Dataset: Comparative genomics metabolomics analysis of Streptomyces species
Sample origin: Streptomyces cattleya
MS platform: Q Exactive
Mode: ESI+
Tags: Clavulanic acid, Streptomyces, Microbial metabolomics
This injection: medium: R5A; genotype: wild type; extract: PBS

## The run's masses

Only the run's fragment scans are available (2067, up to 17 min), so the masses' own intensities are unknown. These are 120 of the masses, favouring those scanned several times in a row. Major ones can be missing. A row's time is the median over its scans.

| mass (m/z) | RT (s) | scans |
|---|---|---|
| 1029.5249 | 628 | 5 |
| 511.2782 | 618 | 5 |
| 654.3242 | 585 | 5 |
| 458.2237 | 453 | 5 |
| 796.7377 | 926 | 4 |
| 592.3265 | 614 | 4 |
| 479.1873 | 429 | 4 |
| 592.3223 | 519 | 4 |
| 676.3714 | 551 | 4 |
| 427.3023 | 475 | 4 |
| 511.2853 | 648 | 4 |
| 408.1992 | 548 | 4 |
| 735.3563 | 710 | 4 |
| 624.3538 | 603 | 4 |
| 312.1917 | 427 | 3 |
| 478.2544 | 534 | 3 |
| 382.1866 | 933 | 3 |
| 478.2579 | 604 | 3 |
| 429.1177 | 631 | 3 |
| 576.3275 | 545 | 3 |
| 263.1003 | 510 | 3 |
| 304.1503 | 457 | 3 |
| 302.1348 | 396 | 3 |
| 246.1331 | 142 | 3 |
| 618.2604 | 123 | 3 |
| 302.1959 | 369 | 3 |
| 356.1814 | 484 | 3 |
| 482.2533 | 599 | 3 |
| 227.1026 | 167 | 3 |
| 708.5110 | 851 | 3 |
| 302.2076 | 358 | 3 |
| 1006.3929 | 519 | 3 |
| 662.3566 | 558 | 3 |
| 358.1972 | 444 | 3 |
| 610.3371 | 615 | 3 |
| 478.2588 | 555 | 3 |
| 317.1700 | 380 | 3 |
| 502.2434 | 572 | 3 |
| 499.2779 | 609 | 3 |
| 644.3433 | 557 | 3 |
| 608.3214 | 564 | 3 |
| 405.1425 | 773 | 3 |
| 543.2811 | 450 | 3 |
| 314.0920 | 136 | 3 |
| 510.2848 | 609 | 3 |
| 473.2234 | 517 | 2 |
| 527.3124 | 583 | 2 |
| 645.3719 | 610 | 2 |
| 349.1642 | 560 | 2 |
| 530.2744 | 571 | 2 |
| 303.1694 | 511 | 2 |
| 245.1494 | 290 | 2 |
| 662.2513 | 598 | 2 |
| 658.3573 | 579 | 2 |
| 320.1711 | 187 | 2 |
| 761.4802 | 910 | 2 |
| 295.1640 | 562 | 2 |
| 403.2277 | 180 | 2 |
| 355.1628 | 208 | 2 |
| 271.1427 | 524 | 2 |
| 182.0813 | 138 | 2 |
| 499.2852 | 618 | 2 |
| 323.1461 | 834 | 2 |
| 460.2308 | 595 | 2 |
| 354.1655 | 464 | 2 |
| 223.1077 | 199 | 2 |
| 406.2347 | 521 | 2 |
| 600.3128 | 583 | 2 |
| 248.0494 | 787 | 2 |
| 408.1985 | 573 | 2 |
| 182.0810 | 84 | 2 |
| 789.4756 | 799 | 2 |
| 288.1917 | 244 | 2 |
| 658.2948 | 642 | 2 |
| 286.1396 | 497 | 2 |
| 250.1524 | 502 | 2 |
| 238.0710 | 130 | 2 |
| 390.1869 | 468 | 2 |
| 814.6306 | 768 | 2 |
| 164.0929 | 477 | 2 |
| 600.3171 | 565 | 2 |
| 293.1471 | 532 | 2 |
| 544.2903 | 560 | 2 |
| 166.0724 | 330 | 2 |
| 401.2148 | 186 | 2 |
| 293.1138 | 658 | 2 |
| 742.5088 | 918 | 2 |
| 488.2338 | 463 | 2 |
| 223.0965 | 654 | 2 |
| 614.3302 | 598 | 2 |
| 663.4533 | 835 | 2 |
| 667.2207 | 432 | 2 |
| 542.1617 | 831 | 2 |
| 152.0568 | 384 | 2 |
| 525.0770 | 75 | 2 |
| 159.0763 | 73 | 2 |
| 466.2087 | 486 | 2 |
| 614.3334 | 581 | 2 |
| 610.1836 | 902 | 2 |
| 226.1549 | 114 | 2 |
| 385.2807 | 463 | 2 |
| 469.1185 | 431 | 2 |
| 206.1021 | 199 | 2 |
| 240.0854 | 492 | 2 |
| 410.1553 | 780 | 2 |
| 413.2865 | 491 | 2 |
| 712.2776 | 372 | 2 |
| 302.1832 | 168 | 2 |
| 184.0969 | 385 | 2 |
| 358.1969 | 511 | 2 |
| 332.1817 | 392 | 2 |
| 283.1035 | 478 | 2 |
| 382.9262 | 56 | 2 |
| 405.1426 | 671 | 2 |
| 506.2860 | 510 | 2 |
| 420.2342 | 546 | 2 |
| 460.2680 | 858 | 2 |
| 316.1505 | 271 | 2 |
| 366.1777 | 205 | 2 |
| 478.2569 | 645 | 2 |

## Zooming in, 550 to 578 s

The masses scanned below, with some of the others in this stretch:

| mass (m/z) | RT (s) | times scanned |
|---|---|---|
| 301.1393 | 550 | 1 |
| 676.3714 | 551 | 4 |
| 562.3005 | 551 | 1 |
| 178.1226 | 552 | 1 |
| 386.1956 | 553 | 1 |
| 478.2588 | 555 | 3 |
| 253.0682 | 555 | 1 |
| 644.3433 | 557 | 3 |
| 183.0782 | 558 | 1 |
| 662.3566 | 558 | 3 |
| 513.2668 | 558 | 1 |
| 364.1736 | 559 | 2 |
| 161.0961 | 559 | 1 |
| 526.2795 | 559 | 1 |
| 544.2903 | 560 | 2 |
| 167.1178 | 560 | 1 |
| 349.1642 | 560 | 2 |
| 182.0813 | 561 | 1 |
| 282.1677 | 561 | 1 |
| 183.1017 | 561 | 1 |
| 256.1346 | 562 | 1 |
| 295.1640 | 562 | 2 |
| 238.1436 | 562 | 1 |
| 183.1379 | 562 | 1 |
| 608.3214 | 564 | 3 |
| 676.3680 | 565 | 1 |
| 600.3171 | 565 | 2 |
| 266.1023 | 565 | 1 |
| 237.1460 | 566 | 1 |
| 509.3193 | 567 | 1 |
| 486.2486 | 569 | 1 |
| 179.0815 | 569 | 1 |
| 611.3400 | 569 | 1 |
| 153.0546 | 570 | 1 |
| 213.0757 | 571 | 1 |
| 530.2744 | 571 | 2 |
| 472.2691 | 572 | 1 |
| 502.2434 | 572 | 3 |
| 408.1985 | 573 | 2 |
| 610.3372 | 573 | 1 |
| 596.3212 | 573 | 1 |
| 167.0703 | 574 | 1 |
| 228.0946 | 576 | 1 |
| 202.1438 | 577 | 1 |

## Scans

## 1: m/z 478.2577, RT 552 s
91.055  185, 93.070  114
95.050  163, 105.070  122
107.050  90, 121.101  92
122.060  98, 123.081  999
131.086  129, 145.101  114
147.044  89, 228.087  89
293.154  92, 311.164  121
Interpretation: Fragments with one fitting formula: 145.101 C11H13+, 131.086 C10H11+, 123.081 C8H11O+, 122.060 C7H8NO+, 121.101 C9H13+, 107.050 C7H7O+, 105.070 C8H9+, 95.050 C6H7O+, 93.070 C7H9+, 91.055 C7H7+. Candidate ion formulas, none certain: C29H36NO5+, score 0.24.

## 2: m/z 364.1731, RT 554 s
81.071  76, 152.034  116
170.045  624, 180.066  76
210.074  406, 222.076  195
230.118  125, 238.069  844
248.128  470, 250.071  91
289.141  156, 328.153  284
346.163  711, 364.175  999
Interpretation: Precursor loses H2O to 346.163, 2 H2O to 328.153, C2H5NO2 to 289.141. Candidate ion formulas, none certain: C17H27NNaO6+, score 0.55. The first would be C17H27NO6 as [M+Na]+. If C17H27NNaO6+: assigned product ions: 346.163 C17H25NNaO5+, 289.141 C15H22NaO4+, 248.128 C14H18NO3+, 238.069 C9H13NNaO5+, 230.118 C14H16NO2+, 222.076 C11H12NO4+, 210.074 C8H13NNaO4+, 180.066 C9H10NO3+, 170.045 C7H8NO4+, 152.034 C7H6NO3+, 81.071 C6H9+.

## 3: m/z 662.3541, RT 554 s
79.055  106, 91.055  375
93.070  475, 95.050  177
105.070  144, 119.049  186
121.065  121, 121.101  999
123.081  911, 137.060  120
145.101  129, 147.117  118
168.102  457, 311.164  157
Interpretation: Best ion formula, uncertain: C35H52NO11+. This ion alone may not settle the call. Estimated probability 0.84.
Fragment ions: 311.164 = C20H23O3+; 168.102 = C9H14NO2+; 147.117 = C11H15+; 145.101 = C11H13+; 137.060 = C8H9O2+; 123.081 = C8H11O+; 121.101 = C9H13+; 121.065 = C8H9O+; 119.049 = C8H7O+; 105.070 = C8H9+; 95.050 = C6H7O+; 93.070 = C7H9+; 91.055 = C7H7+; 79.055 = C6H7+

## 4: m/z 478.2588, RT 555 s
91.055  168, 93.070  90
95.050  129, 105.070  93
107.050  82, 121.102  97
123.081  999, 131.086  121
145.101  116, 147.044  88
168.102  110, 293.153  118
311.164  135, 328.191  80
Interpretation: Candidate ion formulas, none certain: C29H36NO5+, score 0.85. The first would be C29H35NO5 as [M+H]+. If C29H36NO5+: assigned ions: 328.191 C20H26NO3+, 311.164 C20H23O3+, 293.153 C20H21O2+, 168.102 C9H14NO2+, 147.044 C9H7O2+, 145.101 C11H13+, 131.086 C10H11+, 123.081 C8H11O+, 121.102 C9H13+, 107.050 C7H7O+, 105.070 C8H9+, 95.050 C6H7O+, 93.070 C7H9+, 91.055 C7H7+.

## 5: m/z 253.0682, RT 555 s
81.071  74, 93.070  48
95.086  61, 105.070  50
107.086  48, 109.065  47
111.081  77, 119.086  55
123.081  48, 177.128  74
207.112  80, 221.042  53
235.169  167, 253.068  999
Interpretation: Precursor loses CH4O to 221.042. Fragments with one fitting formula: 123.081 C8H11O+, 111.081 C7H11O+, 109.065 C7H9O+, 95.086 C7H11+, 93.070 C7H9+, 81.071 C6H9+.

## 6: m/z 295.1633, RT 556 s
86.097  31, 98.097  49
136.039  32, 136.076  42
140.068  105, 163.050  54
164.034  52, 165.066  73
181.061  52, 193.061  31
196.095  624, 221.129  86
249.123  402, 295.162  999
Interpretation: Best ion formula, uncertain: C13H24N2NaO4+. This scan alone may not settle the call. Estimated probability 0.66.
Fragment ions: 295.162 = precursor; 221.129 = C12H17N2O2+; 196.095 = C8H15NNaO3+ (C5H9NO lost); 140.068 = C5H11NNaO2+; 136.076 = C8H10NO+; 136.039 = C7H6NO2+; 98.097 = C6H12N+; 86.097 = C5H12N+

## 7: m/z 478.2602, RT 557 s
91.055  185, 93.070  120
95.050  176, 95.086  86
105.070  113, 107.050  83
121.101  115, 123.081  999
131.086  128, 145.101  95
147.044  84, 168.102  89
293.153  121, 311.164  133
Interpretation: Fragments with one fitting formula: 145.101 C11H13+, 131.086 C10H11+, 123.081 C8H11O+, 121.101 C9H13+, 107.050 C7H7O+, 105.070 C8H9+, 95.086 C7H11+, 95.050 C6H7O+, 93.070 C7H9+, 91.055 C7H7+. Candidate ion formulas, none certain: C29H36NO5+, score 0.17.

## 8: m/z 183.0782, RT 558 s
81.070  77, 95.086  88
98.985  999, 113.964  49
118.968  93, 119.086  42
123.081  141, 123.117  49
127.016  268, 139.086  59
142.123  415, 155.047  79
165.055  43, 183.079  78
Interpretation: [M+H]+ of C6H15O4P; probably Triethyl phosphate, CCOP(=O)(OCC)OCC or a near isomer. Estimated probability 0.70.
Possible structures for C6H15O4P [M+H]+ (probability): 0.47 Triethyl phosphate, CCOP(=O)(OCC)OCC; 0.53 none of these
Fragment ions: 183.079 = precursor; 155.047 = C4H12O4P+ (C2H4 lost); 127.016 = C2H8O4P+ (C4H8 lost); 98.985 = H4O4P+ (C6H12 lost); 81.070 = C6H9+

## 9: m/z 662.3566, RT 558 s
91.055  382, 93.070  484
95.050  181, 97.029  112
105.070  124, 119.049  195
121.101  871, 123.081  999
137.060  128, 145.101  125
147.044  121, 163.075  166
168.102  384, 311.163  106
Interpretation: Fragments with one fitting formula: 145.101 C11H13+, 123.081 C8H11O+, 121.101 C9H13+, 105.070 C8H9+, 97.029 C5H5O2+, 95.050 C6H7O+, 93.070 C7H9+, 91.055 C7H7+. Candidate ion formulas, none certain: C32H56NO11S+, score 0.14.

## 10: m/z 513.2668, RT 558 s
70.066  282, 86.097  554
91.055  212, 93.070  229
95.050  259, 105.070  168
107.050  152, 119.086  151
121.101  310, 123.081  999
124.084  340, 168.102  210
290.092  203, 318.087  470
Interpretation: Fragments with one fitting formula: 123.081 C8H11O+, 121.101 C9H13+, 119.086 C9H11+, 107.050 C7H7O+, 105.070 C8H9+, 95.050 C6H7O+, 93.070 C7H9+, 91.055 C7H7+, 86.097 C5H12N+, 70.066 C4H8N+.

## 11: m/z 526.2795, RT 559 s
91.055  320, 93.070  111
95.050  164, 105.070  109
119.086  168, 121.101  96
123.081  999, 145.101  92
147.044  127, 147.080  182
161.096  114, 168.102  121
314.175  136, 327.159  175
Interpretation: Best ion formula, uncertain: C30H40NO7+. Estimated probability 0.79.
Fragment ions: 327.159 = C20H23O4+; 314.175 = C19H24NO3+; 168.102 = C9H14NO2+; 161.096 = C11H13O+; 147.080 = C10H11O+; 147.044 = C9H7O2+; 145.101 = C11H13+; 123.081 = C8H11O+; 121.101 = C9H13+; 119.086 = C9H11+; 105.070 = C8H9+; 95.050 = C6H7O+; 93.070 = C7H9+; 91.055 = C7H7+

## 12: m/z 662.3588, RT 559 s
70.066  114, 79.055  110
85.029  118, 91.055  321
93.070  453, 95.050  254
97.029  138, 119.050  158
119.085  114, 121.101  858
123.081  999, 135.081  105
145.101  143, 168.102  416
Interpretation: Candidate ion formulas, none certain: C28H56NO16+, score 0.62. If C28H56NO16+: peaks explained: 168.102 C9H14NO2+, 145.101 C11H13+, 135.081 C9H11O+, 123.081 C8H11O+, 121.101 C9H13+, 119.085 C9H11+, 119.050 C8H7O+, 97.029 C5H5O2+, 95.050 C6H7O+, 93.070 C7H9+, 91.055 C7H7+, 85.029 C4H5O2+, 79.055 C6H7+.

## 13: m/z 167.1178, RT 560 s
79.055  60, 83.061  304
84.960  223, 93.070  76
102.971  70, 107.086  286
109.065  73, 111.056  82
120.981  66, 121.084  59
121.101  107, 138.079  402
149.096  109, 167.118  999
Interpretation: Ion C9H15N2O+, likely [M+H]+ of C9H14N2O; structure open. Estimated probability 0.95.
Possible structures for C9H14N2O [M+H]+ (probability): 0.30 CCC(C)c1nccnc1OC; 0.70 none of these
Fragment ions: 167.118 = precursor; 138.079 = C7H10N2O+•; 111.056 = C5H7N2O+ (C4H8 lost); 109.065 = C7H9O+ (C2H6N2 lost); 107.086 = C8H11+ (CH4N2O lost); 93.070 = C7H9+ (C2H6N2O lost); 83.061 = C4H7N2+ (C5H8O lost); 79.055 = C6H7+ (C3H8N2O lost)

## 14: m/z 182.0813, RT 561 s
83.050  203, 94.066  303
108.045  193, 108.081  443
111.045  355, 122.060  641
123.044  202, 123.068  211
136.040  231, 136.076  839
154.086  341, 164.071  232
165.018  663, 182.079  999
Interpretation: Precursor loses CO to 154.086, CH2O2 to 136.076, C2H4O2 to 122.060, C2H2O3 to 108.081. Fragments with one fitting formula: 154.086 C8H12NO2+, 136.076 C8H10NO+, 123.044 C7H7O2+, 122.060 C7H8NO+, 111.045 C6H7O2+, 108.081 C7H10N+, 108.045 C6H6NO+, 94.066 C6H8N+, 83.050 C5H7O+.

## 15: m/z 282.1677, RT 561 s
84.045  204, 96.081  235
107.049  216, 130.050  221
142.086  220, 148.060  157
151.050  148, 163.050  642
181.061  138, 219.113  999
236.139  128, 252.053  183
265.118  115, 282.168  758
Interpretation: Fragments with one fitting formula: 142.086 C7H12NO2+, 130.050 C5H8NO3+, 96.081 C6H10N+, 84.045 C4H6NO+.

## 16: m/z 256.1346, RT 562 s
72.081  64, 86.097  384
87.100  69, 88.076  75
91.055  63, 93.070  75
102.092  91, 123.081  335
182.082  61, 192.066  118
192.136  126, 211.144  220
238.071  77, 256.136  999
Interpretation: Fragments with one fitting formula: 123.081 C8H11O+, 102.092 C5H12NO+, 93.070 C7H9+, 91.055 C7H7+, 88.076 C4H10NO+, 86.097 C5H12N+, 72.081 C4H10N+.

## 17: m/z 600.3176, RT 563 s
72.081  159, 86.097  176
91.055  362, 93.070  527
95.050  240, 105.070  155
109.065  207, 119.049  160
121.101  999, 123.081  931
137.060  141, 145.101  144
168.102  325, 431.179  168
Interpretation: Best ion formula, uncertain: C33H46NO9+. Estimated probability 0.65.
Fragment ions: 168.102 = C9H14NO2+; 145.101 = C11H13+; 137.060 = C8H9O2+; 123.081 = C8H11O+; 121.101 = C9H13+; 119.049 = C8H7O+; 109.065 = C7H9O+; 105.070 = C8H9+; 95.050 = C6H7O+; 93.070 = C7H9+; 91.055 = C7H7+

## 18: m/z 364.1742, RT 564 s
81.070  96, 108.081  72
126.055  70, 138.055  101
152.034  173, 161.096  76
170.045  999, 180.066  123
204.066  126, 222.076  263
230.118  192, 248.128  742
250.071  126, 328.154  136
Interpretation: Ion C19H26NO6+, likely [M+H]+ of C19H25NO6; structure open. Estimated probability 0.94.
Fragment ions: 328.154 = C19H22NO4+ (2 H2O lost); 250.071 = C12H12NO5+; 248.128 = C14H18NO3+; 230.118 = C14H16NO2+; 222.076 = C11H12NO4+; 204.066 = C11H10NO3+; 180.066 = C9H10NO3+; 170.045 = C7H8NO4+; 161.096 = C11H13O+; 152.034 = C7H6NO3+; 138.055 = C7H8NO2+; 126.055 = C6H8NO2+; 108.081 = C7H10N+; 81.070 = C6H9+

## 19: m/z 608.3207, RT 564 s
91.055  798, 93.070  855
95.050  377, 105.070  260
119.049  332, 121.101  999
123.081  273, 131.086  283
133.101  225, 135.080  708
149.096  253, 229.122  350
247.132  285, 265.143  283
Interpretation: Fragments with one fitting formula: 149.096 C10H13O+, 135.080 C9H11O+, 133.101 C10H13+, 131.086 C10H11+, 123.081 C8H11O+, 121.101 C9H13+, 105.070 C8H9+, 95.050 C6H7O+, 93.070 C7H9+, 91.055 C7H7+. Candidate ion formulas, none certain: C35H46NO8+, score 0.21.

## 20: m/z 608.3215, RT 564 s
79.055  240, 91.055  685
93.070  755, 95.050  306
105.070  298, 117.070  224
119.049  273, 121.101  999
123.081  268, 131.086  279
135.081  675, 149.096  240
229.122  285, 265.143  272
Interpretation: Candidate ion formulas, none certain: C35H46NO8+, score 0.57. If C35H46NO8+: fragment formulas: 229.122 C15H17O2+, 149.096 C10H13O+, 135.081 C9H11O+, 131.086 C10H11+, 123.081 C8H11O+, 121.101 C9H13+, 119.049 C8H7O+, 117.070 C9H9+, 105.070 C8H9+, 95.050 C6H7O+, 93.070 C7H9+, 91.055 C7H7+, 79.055 C6H7+.

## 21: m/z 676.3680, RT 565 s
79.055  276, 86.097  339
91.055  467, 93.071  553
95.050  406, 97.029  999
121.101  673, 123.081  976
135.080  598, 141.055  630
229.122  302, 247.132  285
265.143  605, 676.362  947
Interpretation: Fragments with one fitting formula: 141.055 C7H9O3+, 135.080 C9H11O+, 123.081 C8H11O+, 121.101 C9H13+, 97.029 C5H5O2+, 95.050 C6H7O+, 93.071 C7H9+, 91.055 C7H7+, 86.097 C5H12N+. Candidate ion formulas, none certain: C36H54NO11+, score 0.20.

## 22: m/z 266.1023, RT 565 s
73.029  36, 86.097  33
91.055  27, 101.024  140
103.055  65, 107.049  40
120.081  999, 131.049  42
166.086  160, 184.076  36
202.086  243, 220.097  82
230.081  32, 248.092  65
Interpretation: Likely N-succinyl-phenylalanine, O=C(O)CCC(=O)NC(Cc1ccccc1)C(=O)O (C13H15NO5, [M+H]+). Estimated probability 0.74. Class: Carboxylic acids and derivatives.
Possible structures for C13H15NO5 [M+H]+ (probability): 0.74 N-succinyl-phenylalanine, O=C(O)CCC(=O)NC(Cc1ccccc1)C(=O)O; 0.26 none of these
Fragment ions: 248.092 = C13H14NO4+ (H2O lost); 220.097 = C12H14NO3+ (CH2O2 lost); 202.086 = C12H12NO2+ (CH2O2 + H2O lost); 166.086 = C9H12NO2+ (piece *NC(Cc1ccccc1)C(=O)O); 131.049 = C9H7O+; 120.081 = C8H10N+ phenylalanine immonium; 107.049 = C7H7O+; 103.055 = C8H7+; 101.024 = C4H5O3+ (piece *C(=O)CCC(=O)O)

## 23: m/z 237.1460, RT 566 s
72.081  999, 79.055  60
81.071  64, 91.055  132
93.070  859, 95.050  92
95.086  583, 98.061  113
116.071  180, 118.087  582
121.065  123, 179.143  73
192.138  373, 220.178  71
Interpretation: Best ion formula, uncertain: C12H22NaO3+. This ion alone may not settle the call. Much of the strong signal is not assigned to this ion.

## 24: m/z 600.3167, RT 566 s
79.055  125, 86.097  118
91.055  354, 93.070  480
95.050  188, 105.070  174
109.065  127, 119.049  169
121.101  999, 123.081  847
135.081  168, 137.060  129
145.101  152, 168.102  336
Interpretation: Best ion formula, uncertain: C33H46NO9+. Estimated probability 0.65.
Fragment ions: 168.102 = C9H14NO2+; 145.101 = C11H13+; 137.060 = C8H9O2+; 135.081 = C9H11O+; 123.081 = C8H11O+; 121.101 = C9H13+; 119.049 = C8H7O+; 109.065 = C7H9O+; 105.070 = C8H9+; 95.050 = C6H7O+; 93.070 = C7H9+; 91.055 = C7H7+; 79.055 = C6H7+

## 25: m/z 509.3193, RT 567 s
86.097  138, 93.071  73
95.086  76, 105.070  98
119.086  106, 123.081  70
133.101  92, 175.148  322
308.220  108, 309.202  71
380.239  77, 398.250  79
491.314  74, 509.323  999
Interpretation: Fragments with one fitting formula: 133.101 C10H13+, 123.081 C8H11O+, 119.086 C9H11+, 105.070 C8H9+, 95.086 C7H11+, 86.097 C5H12N+.

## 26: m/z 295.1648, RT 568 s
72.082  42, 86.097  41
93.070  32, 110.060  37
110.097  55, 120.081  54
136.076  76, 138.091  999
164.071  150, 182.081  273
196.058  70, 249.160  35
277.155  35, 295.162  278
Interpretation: Ion C15H23N2O4+, likely [M+H]+ of C15H22N2O4; structure open. Estimated probability 0.72.
Possible structures for C15H22N2O4 [M+H]+ (probability): 0.06 H-Leu-Tyr-OH, CC(C)CC(N)C(=O)NC(Cc1ccc(O)cc1)C(=O)O; 0.04 CC(C)CC(NC(=O)c1noc2c1CCCCC2)C(=O)O; 0.90 none of these
Fragment ions: 182.081 = C9H12NO3+; 164.071 = C9H10NO2+; 138.091 = C8H12NO+; 136.076 = C8H10NO+; 120.081 = C8H10N+; 110.097 = C7H12N+; 86.097 = C5H12N+; 72.082 = C4H10N+

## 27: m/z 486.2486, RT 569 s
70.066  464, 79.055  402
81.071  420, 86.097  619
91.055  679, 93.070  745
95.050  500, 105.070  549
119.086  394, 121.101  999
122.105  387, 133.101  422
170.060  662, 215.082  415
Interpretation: Composition C27H36NO7+; not identified further. This scan alone may not settle the call. Estimated probability 0.90.
Fragment ions: 170.060 = C11H8NO+; 133.101 = C10H13+; 121.101 = C9H13+; 119.086 = C9H11+; 105.070 = C8H9+; 95.050 = C6H7O+; 93.070 = C7H9+; 91.055 = C7H7+; 86.097 = C5H12N+; 81.071 = C6H9+; 79.055 = C6H7+; 70.066 = C4H8N+

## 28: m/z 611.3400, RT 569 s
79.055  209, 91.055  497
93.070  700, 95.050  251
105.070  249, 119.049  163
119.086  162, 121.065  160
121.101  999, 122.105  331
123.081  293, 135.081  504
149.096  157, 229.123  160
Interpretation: Fragments with one fitting formula: 149.096 C10H13O+, 135.081 C9H11O+, 123.081 C8H11O+, 121.101 C9H13+, 121.065 C8H9O+, 119.086 C9H11+, 105.070 C8H9+, 95.050 C6H7O+, 93.070 C7H9+, 91.055 C7H7+, 79.055 C6H7+.

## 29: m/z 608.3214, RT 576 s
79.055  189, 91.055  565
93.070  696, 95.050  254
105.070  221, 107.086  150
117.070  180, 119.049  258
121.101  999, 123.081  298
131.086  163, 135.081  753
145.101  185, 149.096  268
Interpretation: Candidate ion formulas, none certain: C35H46NO8+, score 0.63. The first would be C35H45NO8 as [M+H]+. If C35H46NO8+: assigned ions: 149.096 C10H13O+, 145.101 C11H13+, 135.081 C9H11O+, 131.086 C10H11+, 123.081 C8H11O+, 121.101 C9H13+, 119.049 C8H7O+, 117.070 C9H9+, 107.086 C8H11+, 105.070 C8H9+, 95.050 C6H7O+, 93.070 C7H9+, 91.055 C7H7+, 79.055 C6H7+.

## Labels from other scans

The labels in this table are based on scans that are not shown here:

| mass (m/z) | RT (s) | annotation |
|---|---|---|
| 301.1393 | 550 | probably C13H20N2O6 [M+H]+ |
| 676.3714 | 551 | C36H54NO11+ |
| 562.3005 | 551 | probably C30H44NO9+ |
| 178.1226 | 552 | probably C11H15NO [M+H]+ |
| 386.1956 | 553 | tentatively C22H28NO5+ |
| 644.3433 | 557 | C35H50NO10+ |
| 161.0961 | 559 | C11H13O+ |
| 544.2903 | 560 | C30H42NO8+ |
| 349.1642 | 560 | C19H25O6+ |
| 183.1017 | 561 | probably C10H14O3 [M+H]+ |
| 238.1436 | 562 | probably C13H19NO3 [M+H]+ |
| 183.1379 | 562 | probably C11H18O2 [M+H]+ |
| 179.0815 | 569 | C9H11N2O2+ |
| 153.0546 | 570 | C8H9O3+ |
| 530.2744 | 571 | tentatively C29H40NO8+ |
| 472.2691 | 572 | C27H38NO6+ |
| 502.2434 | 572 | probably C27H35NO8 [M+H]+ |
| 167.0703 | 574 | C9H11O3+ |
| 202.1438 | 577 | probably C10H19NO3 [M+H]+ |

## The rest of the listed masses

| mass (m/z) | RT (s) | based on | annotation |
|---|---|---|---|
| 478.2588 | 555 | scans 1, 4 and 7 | unlabelled |
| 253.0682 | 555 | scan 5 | unlabelled |
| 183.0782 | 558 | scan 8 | likely Triethyl phosphate or an isomer, C6H15O4P [M+H]+, usually a lab contaminant |
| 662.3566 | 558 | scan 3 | tentatively C35H52NO11+ |
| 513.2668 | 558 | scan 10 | unlabelled |
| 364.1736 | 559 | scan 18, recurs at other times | probably C19H25NO6 [M+H]+ (perhaps background, or a peak's tail) |
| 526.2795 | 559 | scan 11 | tentatively C30H40NO7+ |
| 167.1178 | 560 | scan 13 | probably C9H14N2O [M+H]+ |
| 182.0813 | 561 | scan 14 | unlabelled |
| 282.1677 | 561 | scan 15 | unlabelled |
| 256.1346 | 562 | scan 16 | unlabelled |
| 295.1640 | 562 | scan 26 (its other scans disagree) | probably C15H22N2O4 [M+H]+ |
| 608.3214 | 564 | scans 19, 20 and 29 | unlabelled |
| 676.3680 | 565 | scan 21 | unlabelled |
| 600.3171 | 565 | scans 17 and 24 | tentatively C33H46NO9+ |
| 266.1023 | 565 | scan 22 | likely N-succinyl-phenylalanine, C13H15NO5 [M+H]+ |
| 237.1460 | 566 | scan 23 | tentatively C12H22NaO3+ (the spectrum may be mixed) |
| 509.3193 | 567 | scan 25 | unlabelled |
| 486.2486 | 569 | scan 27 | probably C27H36NO7+ |
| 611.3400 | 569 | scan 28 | unlabelled |
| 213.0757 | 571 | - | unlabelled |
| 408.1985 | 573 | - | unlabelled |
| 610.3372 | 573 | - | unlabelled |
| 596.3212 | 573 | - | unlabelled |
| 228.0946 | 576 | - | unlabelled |